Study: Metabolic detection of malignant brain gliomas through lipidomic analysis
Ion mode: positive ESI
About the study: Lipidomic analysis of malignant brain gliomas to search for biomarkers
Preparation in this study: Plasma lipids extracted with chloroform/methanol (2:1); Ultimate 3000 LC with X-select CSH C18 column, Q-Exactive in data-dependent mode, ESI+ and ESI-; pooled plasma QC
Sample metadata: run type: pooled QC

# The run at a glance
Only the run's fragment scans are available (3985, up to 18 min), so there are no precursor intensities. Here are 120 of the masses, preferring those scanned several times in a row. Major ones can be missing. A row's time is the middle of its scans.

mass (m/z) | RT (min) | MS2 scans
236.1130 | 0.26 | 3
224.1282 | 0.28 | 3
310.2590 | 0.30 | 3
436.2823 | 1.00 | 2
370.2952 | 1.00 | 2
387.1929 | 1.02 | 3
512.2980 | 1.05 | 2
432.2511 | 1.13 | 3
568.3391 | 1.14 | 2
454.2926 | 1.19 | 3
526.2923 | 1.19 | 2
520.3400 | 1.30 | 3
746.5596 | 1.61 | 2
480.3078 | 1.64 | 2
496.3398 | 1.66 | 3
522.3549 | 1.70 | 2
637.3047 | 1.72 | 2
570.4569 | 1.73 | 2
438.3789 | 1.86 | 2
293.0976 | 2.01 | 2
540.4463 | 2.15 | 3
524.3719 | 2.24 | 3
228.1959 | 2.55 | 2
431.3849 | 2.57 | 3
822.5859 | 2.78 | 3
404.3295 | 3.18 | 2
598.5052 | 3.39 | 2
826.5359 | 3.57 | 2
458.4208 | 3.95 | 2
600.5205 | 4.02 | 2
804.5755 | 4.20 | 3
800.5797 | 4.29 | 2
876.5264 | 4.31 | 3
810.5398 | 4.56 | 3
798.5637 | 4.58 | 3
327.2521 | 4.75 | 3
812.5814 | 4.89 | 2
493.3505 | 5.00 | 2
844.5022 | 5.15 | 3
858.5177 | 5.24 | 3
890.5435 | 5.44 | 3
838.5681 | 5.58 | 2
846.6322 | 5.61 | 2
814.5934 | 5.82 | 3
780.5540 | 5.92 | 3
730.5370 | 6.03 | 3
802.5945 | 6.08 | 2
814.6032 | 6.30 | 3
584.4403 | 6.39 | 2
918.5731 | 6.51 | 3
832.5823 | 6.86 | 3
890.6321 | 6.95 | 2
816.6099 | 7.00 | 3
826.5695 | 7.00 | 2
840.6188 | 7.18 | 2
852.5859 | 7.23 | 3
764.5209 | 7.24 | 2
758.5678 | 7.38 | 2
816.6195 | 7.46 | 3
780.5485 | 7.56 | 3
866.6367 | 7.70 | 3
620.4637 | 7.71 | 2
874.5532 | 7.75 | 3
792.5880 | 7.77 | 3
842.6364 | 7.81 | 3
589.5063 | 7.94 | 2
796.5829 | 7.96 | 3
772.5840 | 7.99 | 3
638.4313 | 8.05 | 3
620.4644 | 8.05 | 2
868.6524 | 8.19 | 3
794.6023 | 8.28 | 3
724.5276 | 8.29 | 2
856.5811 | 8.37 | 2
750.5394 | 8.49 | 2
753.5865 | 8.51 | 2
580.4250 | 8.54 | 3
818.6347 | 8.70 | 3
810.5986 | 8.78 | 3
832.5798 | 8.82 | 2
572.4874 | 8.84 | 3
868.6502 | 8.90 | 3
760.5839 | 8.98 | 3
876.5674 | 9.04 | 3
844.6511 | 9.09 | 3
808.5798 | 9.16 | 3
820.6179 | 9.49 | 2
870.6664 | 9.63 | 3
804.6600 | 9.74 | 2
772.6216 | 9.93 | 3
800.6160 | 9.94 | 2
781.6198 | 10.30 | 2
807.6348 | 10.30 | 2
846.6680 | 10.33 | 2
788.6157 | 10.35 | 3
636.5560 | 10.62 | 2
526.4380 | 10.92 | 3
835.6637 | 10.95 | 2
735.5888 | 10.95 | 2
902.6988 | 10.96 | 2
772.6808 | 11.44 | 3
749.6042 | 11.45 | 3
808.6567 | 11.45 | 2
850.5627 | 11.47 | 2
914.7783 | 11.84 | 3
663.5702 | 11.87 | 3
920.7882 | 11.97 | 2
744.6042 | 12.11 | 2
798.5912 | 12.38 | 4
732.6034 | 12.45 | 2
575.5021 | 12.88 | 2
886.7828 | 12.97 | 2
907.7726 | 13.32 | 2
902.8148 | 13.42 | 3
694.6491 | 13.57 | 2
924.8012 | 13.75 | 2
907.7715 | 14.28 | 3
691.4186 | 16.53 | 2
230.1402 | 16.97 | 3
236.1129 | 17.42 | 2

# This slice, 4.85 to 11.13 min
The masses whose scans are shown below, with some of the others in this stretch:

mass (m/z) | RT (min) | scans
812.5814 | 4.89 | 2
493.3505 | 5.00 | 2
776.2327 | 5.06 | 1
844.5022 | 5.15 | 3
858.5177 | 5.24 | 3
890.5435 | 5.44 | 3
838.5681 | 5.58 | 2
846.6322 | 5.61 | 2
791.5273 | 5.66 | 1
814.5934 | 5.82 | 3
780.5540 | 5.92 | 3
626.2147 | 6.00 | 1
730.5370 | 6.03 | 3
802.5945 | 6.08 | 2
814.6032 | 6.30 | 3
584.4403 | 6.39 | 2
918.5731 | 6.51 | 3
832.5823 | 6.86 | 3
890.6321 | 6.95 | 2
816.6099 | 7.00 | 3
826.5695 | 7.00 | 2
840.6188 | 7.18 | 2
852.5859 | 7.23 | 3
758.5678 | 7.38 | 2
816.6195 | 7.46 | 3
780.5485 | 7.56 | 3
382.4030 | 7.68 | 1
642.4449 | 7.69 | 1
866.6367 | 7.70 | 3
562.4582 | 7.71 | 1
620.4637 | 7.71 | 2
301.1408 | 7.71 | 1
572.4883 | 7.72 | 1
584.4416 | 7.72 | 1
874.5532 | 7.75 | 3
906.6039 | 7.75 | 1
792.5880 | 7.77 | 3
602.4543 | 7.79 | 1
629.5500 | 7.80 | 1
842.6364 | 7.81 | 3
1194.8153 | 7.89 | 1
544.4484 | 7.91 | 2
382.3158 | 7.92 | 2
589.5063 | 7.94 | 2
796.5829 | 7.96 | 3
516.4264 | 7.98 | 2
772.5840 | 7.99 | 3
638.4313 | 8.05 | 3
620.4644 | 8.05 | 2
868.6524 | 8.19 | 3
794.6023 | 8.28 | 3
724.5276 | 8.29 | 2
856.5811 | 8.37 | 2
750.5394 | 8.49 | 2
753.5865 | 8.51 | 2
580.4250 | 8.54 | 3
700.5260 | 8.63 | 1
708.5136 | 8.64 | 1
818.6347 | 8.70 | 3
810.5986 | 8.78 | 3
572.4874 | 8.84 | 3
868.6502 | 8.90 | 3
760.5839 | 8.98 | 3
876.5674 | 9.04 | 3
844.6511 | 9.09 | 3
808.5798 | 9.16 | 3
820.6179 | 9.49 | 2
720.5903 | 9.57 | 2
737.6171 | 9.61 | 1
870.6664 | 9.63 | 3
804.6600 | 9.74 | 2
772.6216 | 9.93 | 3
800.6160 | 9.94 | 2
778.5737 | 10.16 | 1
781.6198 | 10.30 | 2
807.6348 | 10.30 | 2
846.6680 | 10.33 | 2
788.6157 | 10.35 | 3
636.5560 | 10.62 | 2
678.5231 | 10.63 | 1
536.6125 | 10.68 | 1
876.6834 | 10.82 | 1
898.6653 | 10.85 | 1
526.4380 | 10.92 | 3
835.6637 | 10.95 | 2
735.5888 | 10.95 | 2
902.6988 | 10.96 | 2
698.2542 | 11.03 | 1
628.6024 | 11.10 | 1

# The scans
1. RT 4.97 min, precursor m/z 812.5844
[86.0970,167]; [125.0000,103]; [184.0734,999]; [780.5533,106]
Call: Tentative composition C45H83NO9P+.
Peak assignments:
86.0970 C5H12N+
125.0000 C2H6O4P+
184.0734 C5H15NO4P+
780.5533 C44H79NO8P+ loss of CH4O

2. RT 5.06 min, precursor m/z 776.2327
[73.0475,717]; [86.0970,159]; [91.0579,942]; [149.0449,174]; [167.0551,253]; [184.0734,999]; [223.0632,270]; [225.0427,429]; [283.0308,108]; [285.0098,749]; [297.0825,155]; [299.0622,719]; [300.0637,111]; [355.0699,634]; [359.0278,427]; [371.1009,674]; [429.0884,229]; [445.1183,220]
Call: Reads as siloxane background ion.

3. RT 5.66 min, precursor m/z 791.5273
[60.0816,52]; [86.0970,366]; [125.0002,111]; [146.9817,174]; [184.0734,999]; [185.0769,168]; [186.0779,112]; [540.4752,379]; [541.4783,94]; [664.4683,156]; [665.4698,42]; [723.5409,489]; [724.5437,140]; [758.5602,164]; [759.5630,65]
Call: Small ions: 86.0970 C5H12N+, 60.0816 C3H10N+.

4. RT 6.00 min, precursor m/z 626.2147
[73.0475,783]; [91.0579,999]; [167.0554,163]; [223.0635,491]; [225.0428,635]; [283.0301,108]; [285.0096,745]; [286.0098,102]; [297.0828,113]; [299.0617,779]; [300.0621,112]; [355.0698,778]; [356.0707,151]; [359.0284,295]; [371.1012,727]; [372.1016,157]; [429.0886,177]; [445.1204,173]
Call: Reads as siloxane background ion.

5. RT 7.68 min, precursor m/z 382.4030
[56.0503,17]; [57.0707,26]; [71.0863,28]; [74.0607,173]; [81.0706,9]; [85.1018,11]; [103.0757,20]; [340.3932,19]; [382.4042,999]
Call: Tentatively N-docosyl-N-methylacetamide, CCCCCCCCCCCCCCCCCCCCCCN(C)C(C)=O or a related isomer (C25H51NO, [M+H]+). Class: Carboxylic acids and derivatives.
Peak assignments:
56.0503 C3H6N+
57.0707 C4H9+
71.0863 C5H11+
74.0607 C3H8NO+
81.0706 C6H9+
85.1018 C6H13+
340.3932 C23H50N+ loss of C2H2O
382.4042 precursor

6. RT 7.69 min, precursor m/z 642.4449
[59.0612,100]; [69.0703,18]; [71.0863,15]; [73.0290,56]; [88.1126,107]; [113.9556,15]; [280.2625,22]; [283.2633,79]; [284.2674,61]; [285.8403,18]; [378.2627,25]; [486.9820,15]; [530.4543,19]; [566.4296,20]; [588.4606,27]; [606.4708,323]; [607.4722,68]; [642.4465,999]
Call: Neutral losses: HCl to 606.4708. Small ions: 88.1126 C5H14N+, 73.0290 C3H5O2+, 69.0703 C5H9+, 59.0612 C2H7N2+.

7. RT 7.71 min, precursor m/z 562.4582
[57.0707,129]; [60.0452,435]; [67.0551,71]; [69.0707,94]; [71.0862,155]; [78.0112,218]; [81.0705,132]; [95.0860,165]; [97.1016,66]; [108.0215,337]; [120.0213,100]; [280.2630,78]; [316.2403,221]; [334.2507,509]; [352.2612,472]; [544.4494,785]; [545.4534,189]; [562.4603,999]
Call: Neutral losses: H2O to 544.4494. Tentative formulas, best first: C33H60N3O4+ 0.53; C31H65NO5P+ 0.42. The first would be C33H59N3O4 as [M+H]+. Under C33H60N3O4+: assigned ions: 544.4494 C33H58N3O3+, 352.2612 C19H34N3O3+, 334.2507 C19H32N3O2+, 316.2403 C19H30N3O+, 280.2630 C18H34NO+, 97.1016 C7H13+, 95.0860 C7H11+, 81.0705 C6H9+, 71.0862 C5H11+, 69.0707 C5H9+, 67.0551 C5H7+, 60.0452 C2H6NO+, 57.0707 C4H9+.

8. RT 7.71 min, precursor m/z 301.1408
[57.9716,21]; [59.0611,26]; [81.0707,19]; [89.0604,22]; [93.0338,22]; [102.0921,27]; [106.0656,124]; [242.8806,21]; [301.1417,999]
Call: Small ions: 106.0656 C7H8N+, 89.0604 C4H9O2+, 81.0707 C6H9+, 59.0611 C2H7N2+. Often a marker: 89.0604 (polyethylene glycol unit); isomers are possible. Tentative formulas, best first: C14H17N6O2+ 0.17.

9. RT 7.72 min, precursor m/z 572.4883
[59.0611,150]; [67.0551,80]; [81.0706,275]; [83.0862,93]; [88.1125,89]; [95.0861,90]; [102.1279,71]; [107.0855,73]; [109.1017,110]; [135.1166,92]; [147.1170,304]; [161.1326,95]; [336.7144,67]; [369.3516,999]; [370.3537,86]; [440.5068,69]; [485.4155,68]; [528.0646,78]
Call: Small ions: 161.1326 C12H17+, 147.1170 C11H15+, 109.1017 C8H13+, 107.0855 C8H11+, 102.1279 C6H16N+, 95.0861 C7H11+, 88.1125 C5H14N+, 83.0862 C6H11+, 81.0706 C6H9+, 67.0551 C5H7+, 59.0611 C2H7N2+.

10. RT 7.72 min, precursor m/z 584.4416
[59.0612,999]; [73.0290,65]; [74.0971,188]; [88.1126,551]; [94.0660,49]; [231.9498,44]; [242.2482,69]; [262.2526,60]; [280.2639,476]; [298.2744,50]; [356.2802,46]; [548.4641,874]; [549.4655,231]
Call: Small ions: 88.1126 C5H14N+, 74.0971 C4H12N+, 73.0290 C3H5O2+, 59.0612 C2H7N2+.

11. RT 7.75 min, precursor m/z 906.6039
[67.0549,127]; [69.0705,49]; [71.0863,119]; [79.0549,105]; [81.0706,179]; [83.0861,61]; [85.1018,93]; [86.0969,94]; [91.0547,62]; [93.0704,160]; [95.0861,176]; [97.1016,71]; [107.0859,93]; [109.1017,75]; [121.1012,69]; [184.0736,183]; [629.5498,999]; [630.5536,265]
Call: Tentatively the lipid PI 38:3 (C47H85O13P, [M+NH4]+).
Peak assignments:
67.0549 C5H7+
69.0705 C5H9+
71.0863 C5H11+
79.0549 C6H7+
81.0706 C6H9+
83.0861 C6H11+
85.1018 C6H13+
91.0547 C7H7+
93.0704 C7H9+
95.0861 C7H11+
97.1016 C7H13+
107.0859 C8H11+
109.1017 C8H13+
121.1012 C9H13+
184.0736 C5H15NO4P+
629.5498 C41H73O4+

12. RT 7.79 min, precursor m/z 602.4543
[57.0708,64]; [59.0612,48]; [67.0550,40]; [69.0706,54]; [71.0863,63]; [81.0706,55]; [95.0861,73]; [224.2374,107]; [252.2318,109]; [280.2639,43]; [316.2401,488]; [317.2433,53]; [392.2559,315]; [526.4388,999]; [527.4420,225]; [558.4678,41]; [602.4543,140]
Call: Small ions: 95.0861 C7H11+, 81.0706 C6H9+, 71.0863 C5H11+, 69.0706 C5H9+, 57.0708 C4H9+.

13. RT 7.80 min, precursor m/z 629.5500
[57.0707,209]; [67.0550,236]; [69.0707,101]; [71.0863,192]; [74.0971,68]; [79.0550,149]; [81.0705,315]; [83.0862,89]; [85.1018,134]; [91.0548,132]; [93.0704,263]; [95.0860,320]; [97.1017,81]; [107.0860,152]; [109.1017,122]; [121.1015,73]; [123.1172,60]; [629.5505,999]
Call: Tentative composition C41H73O4+.
Peak assignments:
57.0707 C4H9+
67.0550 C5H7+
69.0707 C5H9+
71.0863 C5H11+
79.0550 C6H7+
81.0705 C6H9+
83.0862 C6H11+
85.1018 C6H13+
91.0548 C7H7+
93.0704 C7H9+
95.0860 C7H11+
97.1017 C7H13+
107.0860 C8H11+
109.1017 C8H13+
121.1015 C9H13+
123.1172 C9H15+
629.5505 precursor

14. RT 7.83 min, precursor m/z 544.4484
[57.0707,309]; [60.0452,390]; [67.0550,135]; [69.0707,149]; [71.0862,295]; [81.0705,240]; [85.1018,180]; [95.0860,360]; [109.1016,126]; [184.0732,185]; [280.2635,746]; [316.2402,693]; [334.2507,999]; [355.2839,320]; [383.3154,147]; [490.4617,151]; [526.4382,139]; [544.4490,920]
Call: Neutral losses: H2O to 526.4382. Tentative formulas, best first: C31H63NO4P+ 0.78; C33H58N3O3+ 0.21. The first would be C31H62NO4P as [M+H]+. Under C31H63NO4P+: peaks explained: 526.4382 C31H61NO3P+, 334.2507 C17H37NO3P+, 280.2635 C18H34NO+, 184.0732 C5H15NO4P+, 109.1016 C8H13+, 95.0860 C7H11+, 85.1018 C6H13+, 81.0705 C6H9+, 71.0862 C5H11+, 69.0707 C5H9+, 67.0550 C5H7+, 60.0452 C2H6NO+, 57.0707 C4H9+.

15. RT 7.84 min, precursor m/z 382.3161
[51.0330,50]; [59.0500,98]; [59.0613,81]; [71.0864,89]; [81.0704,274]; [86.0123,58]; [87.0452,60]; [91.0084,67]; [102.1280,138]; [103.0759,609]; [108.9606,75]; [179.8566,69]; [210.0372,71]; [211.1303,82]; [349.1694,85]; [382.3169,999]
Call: Small ions: 102.1280 C6H16N+, 87.0452 C4H7O2+, 81.0704 C6H9+, 71.0864 C5H11+, 59.0613 C2H7N2+, 59.0500 C3H7O+. Tentative formulas, best first: C20H40N5O2+ 0.14.

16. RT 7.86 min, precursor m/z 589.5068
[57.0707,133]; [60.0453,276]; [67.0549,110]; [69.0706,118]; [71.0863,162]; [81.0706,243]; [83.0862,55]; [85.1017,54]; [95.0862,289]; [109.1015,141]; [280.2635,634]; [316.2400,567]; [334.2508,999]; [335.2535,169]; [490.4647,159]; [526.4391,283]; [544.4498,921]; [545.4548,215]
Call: Neutral losses: C2H7N to 544.4498. Small ions: 109.1015 C8H13+, 95.0862 C7H11+, 85.1017 C6H13+, 83.0862 C6H11+, 81.0706 C6H9+, 71.0863 C5H11+, 69.0706 C5H9+, 67.0549 C5H7+, 60.0453 C2H6NO+, 57.0707 C4H9+.

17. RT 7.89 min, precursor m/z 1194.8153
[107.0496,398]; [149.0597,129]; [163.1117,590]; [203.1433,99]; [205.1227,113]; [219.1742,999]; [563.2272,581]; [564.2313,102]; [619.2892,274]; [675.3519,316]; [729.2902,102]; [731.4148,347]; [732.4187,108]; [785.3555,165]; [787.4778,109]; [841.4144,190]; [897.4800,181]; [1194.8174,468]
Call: Likely Antioxidant 1010, CC(C)(C)c1cc(CCC(=O)OCC(COC(=O)CCc2cc(C(C)(C)C)c(O)c(C(C)(C)C)c2)(COC(=O)CCc2cc(C(C)(C)C)c(O)c(C(C)(C)C)c2)COC(=O)CCc2cc(C(C)(C)C)c(O)c(C(C)(C)C)c2)cc(C(C)(C)C)c1O (C73H108O12, [M+NH4]+).
Peak assignments:
107.0496 C7H7O+ hydroxybenzyl
149.0597 C9H9O2+
163.1117 C11H15O+
203.1433 C14H19O+
205.1227 C13H17O2+
219.1742 C15H23O+ from *Cc1cc(C(C)(C)C)c(O)c(C(C)(C)C)c1
675.3519 C40H51O9+
729.2902 C41H45O12+
731.4148 C44H59O9+
785.3555 C45H53O12+
787.4778 C48H67O9+
841.4144 C49H61O12+
897.4800 C53H69O12+
1194.8174 precursor
Ranked candidates for C73H108O12 [M+NH4]+:
Antioxidant 1010, CC(C)(C)c1cc(CCC(=O)OCC(COC(=O)CCc2cc(C(C)(C)C)c(O)c(C(C)(C)C)c2)(COC(=O)CCc2cc(C(C)(C)C)c(O)c(C(C)(C)C)c2)COC(=O)CCc2cc(C(C)(C)C)c(O)c(C(C)(C)C)c2)cc(C(C)(C)C)c1O 0.83
something else 0.17

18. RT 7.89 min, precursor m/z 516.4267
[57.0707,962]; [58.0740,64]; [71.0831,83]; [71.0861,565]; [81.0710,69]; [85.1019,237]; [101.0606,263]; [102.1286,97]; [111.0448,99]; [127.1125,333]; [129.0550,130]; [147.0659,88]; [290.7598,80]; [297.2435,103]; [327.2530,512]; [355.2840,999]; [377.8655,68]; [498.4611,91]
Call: Tentative formulas, best first: C29H58NO6+ 0.76. Under C29H58NO6+: assigned product ions: 355.2840 C21H39O4+, 327.2530 C19H35O4+, 297.2435 C18H33O3+, 147.0659 C6H11O4+, 129.0550 C6H9O3+, 127.1125 C8H15O+, 111.0448 C6H7O2+, 101.0606 C5H9O2+, 85.1019 C6H13+, 81.0710 C6H9+, 71.0861 C5H11+, 57.0707 C4H9+.

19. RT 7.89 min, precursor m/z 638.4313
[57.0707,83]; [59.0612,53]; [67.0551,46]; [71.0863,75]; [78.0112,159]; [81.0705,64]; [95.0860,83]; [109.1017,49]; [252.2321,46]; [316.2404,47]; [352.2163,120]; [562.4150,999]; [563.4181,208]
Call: Small ions: 95.0860 C7H11+, 81.0705 C6H9+, 71.0863 C5H11+, 59.0612 C2H7N2+, 57.0707 C4H9+.

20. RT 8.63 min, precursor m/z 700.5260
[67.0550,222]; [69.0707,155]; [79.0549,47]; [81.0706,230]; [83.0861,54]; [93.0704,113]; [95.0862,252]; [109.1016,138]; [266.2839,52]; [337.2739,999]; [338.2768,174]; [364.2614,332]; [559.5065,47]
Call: Ion formula C39H75NO7P+; adduct and structure open. Class: Glycerophospholipids.
Peak assignments:
67.0550 C5H7+
69.0707 C5H9+
79.0549 C6H7+
81.0706 C6H9+
83.0861 C6H11+
93.0704 C7H9+
95.0862 C7H11+
109.1016 C8H13+
266.2839 C18H36N+
337.2739 C21H37O3+
364.2614 C18H39NO4P+

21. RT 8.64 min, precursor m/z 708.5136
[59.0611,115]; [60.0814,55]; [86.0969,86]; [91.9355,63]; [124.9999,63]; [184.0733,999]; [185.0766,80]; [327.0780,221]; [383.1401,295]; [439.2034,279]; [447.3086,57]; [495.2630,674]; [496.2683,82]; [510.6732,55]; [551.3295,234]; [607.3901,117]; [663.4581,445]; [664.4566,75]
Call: Neutral losses: C2H7N to 663.4581. Small ions: 86.0969 C5H12N+, 60.0814 C3H10N+, 59.0611 C2H7N2+.

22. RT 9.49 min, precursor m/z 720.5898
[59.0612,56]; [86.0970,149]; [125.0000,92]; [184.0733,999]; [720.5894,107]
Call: Lipid: PC O-32:0 (C40H82NO7P, [M+H]+). Sum composition; the individual chains are not resolved.
Peak assignments:
86.0970 C5H12N+
125.0000 C2H6O4P+
184.0733 C5H15NO4P+
720.5894 precursor

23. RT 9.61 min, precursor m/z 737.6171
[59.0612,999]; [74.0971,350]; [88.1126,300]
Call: Comes out with scan 22, and together they fit one molecule, C40H82NO7P, as [M+H]+ there and [M+NH4]+ here. So this ion is probably C40H86N2O7P+.
Peak assignments:
59.0612 C2H7N2+
74.0971 C4H12N+
88.1126 C5H14N+

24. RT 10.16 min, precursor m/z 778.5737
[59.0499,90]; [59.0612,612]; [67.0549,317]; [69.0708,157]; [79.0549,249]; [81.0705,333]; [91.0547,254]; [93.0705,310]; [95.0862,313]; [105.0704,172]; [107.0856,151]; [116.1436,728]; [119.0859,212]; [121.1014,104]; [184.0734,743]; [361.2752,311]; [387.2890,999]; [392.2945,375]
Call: Ion formula C45H81NO7P+; adduct and structure open.
Peak assignments:
59.0499 C3H7O+
67.0549 C5H7+
69.0708 C5H9+
79.0549 C6H7+
81.0705 C6H9+
91.0547 C7H7+
93.0705 C7H9+
95.0862 C7H11+
105.0704 C8H9+
107.0856 C8H11+
116.1436 C7H18N+
119.0859 C9H11+
121.1014 C9H13+
184.0734 C5H15NO4P+
361.2752 C23H37O3+
387.2890 C25H39O3+

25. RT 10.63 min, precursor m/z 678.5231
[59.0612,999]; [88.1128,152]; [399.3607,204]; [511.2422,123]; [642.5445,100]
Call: Small ions: 88.1128 C5H14N+, 59.0612 C2H7N2+.

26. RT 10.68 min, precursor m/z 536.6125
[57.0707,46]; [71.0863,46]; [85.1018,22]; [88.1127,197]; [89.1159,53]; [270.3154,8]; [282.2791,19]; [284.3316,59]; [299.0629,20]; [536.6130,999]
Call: Ion formula C37H78N+; adduct and structure open.
Peak assignments:
57.0707 C4H9+
71.0863 C5H11+
85.1018 C6H13+
88.1127 C5H14N+
270.3154 C18H40N+
284.3316 C19H42N+
536.6130 precursor

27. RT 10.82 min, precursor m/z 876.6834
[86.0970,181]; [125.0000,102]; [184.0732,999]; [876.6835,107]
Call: Level 3: PC O-44:6 | C52H94NO7P | [M+H]+.
Peak assignments:
86.0970 C5H12N+
125.0000 C2H6O4P+
184.0732 C5H15NO4P+
876.6835 precursor

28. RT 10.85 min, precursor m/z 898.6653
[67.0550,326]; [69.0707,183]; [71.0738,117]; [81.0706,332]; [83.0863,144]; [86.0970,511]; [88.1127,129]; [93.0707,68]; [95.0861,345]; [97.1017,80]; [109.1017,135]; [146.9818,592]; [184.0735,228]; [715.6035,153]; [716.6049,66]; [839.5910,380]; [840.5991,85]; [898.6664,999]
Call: Appears at about the same time as scan 27, and the two masses fit one molecule, C52H94NO7P, as [M+H]+ there and [M+Na]+ here. [M+Na]+ of PC O-44:6, C52H94NO7P. This ion alone may not settle the call.
Peak assignments:
67.0550 C5H7+
69.0707 C5H9+
81.0706 C6H9+
83.0863 C6H11+
86.0970 C5H12N+
88.1127 C5H14N+
93.0707 C7H9+
95.0861 C7H11+
97.1017 C7H13+
109.1017 C8H13+
146.9818 C2H5NaO4P+
839.5910 C49H85NaO7P+ loss of C3H9N
840.5991 C49H86NaO7P+•
898.6664 precursor

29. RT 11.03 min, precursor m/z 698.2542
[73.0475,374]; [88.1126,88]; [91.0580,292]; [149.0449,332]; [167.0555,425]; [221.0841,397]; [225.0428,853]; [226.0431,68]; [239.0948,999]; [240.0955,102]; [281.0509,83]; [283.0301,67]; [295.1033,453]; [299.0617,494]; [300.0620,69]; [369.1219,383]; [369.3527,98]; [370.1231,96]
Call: Reads as siloxane background ion.

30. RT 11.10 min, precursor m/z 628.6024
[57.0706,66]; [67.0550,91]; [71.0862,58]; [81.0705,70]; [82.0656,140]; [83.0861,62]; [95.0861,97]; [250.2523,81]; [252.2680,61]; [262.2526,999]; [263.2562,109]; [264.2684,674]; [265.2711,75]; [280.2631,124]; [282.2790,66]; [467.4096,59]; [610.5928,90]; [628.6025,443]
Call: Level 3: Cer 42:3;O2 | C42H79NO3 | [M+H-H2O]+.
Peak assignments:
57.0706 C4H9+
67.0550 C5H7+
71.0862 C5H11+
81.0705 C6H9+
82.0656 C5H8N+
83.0861 C6H11+
95.0861 C7H11+
250.2523 C17H32N+
252.2680 C17H34N+
262.2526 C18H32N+
264.2684 C18H34N+
280.2631 C18H34NO+
282.2790 C18H36NO+
610.5928 C42H76NO+ loss of H2O
628.6025 precursor

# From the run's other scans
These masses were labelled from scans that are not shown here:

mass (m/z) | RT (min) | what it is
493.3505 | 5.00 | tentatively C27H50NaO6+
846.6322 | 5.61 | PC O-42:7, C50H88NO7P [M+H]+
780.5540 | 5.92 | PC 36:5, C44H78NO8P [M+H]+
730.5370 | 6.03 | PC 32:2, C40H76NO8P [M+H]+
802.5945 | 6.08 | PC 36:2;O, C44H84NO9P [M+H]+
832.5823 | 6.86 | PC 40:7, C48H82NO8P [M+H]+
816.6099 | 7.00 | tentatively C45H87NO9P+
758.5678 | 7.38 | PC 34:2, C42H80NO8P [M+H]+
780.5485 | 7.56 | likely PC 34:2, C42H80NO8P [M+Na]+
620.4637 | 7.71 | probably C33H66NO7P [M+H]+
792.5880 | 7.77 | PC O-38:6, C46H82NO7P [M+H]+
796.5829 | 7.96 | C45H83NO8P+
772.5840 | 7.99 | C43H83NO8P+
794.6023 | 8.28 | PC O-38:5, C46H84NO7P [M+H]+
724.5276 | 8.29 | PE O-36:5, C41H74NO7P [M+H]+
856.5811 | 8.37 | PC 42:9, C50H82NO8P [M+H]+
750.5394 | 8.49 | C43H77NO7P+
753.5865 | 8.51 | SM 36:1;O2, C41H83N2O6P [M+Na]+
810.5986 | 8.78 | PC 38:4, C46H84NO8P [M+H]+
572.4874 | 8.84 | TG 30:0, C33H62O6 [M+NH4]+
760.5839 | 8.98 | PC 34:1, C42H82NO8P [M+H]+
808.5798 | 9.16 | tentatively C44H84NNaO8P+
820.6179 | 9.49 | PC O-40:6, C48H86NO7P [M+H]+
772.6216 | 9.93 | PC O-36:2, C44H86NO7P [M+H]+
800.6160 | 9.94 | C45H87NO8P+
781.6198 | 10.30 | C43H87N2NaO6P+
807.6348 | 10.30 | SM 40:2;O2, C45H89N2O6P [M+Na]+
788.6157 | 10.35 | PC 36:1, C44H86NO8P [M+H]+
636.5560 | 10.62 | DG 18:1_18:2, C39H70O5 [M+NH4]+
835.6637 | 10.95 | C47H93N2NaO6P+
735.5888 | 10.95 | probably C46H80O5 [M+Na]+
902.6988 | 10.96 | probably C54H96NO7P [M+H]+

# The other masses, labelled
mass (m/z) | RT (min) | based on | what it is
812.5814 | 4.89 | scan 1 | tentatively C45H83NO9P+
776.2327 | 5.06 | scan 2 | probably a siloxane background ion
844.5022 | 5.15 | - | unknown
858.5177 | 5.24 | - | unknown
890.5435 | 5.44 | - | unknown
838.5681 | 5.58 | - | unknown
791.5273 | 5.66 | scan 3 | unknown
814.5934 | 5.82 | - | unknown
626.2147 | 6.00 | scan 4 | probably a siloxane background ion
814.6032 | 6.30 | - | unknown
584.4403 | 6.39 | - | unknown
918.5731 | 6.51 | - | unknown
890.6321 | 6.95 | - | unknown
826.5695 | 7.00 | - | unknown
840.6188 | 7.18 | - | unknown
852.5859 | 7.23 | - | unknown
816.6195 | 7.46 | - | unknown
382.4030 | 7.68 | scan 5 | tentatively N-docosyl-N-methylacetamide or an isomer, C25H51NO [M+H]+
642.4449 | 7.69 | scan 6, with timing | probably [M+Na]+ of the molecule that gives 620.4637 (C33H66NO7P)
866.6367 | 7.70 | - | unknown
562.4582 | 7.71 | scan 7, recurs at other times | unknown (perhaps background, or a peak's tail)
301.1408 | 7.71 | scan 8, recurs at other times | unknown (perhaps background, or a peak's tail)
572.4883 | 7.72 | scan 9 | unknown
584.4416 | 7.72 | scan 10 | unknown
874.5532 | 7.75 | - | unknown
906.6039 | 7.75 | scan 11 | tentatively PI 38:3, C47H85O13P [M+NH4]+
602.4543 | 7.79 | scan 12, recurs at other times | unknown (perhaps background, or a peak's tail)
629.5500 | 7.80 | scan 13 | tentatively C41H73O4+
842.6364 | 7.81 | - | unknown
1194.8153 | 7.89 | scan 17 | likely Antioxidant 1010, C73H108O12 [M+NH4]+, usually a lab contaminant
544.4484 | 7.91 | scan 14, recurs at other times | unknown (perhaps background, or a peak's tail)
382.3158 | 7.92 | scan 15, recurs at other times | unknown (perhaps background, or a peak's tail)
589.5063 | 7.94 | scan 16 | unknown
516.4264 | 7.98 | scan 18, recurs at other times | unknown (perhaps background, or a peak's tail)
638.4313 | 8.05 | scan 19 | unknown
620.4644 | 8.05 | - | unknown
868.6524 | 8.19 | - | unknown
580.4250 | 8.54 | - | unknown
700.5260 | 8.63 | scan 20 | C39H75NO7P+
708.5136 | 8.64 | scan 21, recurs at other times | unknown (perhaps background, or a peak's tail)
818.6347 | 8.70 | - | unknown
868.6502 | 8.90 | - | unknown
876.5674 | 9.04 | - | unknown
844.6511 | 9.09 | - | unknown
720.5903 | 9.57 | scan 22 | PC O-32:0, C40H82NO7P [M+H]+
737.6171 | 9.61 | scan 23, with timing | probably [M+NH4]+ of the molecule that gives 720.5903 (PC O-32:0)
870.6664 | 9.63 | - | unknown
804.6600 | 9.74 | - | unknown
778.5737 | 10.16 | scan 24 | C45H81NO7P+
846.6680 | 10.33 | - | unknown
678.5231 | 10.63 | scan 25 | unknown
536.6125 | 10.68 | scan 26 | C37H78N+
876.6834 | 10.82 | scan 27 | PC O-44:6, C52H94NO7P [M+H]+
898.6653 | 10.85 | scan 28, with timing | probably [M+Na]+ of the molecule that gives 876.6834 (PC O-44:6)
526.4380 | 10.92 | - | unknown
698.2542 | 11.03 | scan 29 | probably a siloxane background ion
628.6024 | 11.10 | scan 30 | Cer 42:3;O2, C42H79NO3 [M+H-H2O]+

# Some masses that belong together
- At 7.71 min, 2 masses probably come from one molecule, C33H66NO7P: 620.4637 [M+H]+ and 642.4449 [M+Na]+.
- At 9.57 min, 2 masses probably come from one molecule, PC O-32:0 (C40H82NO7P): 720.5903 [M+H]+ and 737.6171 [M+NH4]+.
- At 10.82 min, 2 masses probably come from one molecule, PC O-44:6 (C52H94NO7P): 876.6834 [M+H]+ and 898.6653 [M+Na]+.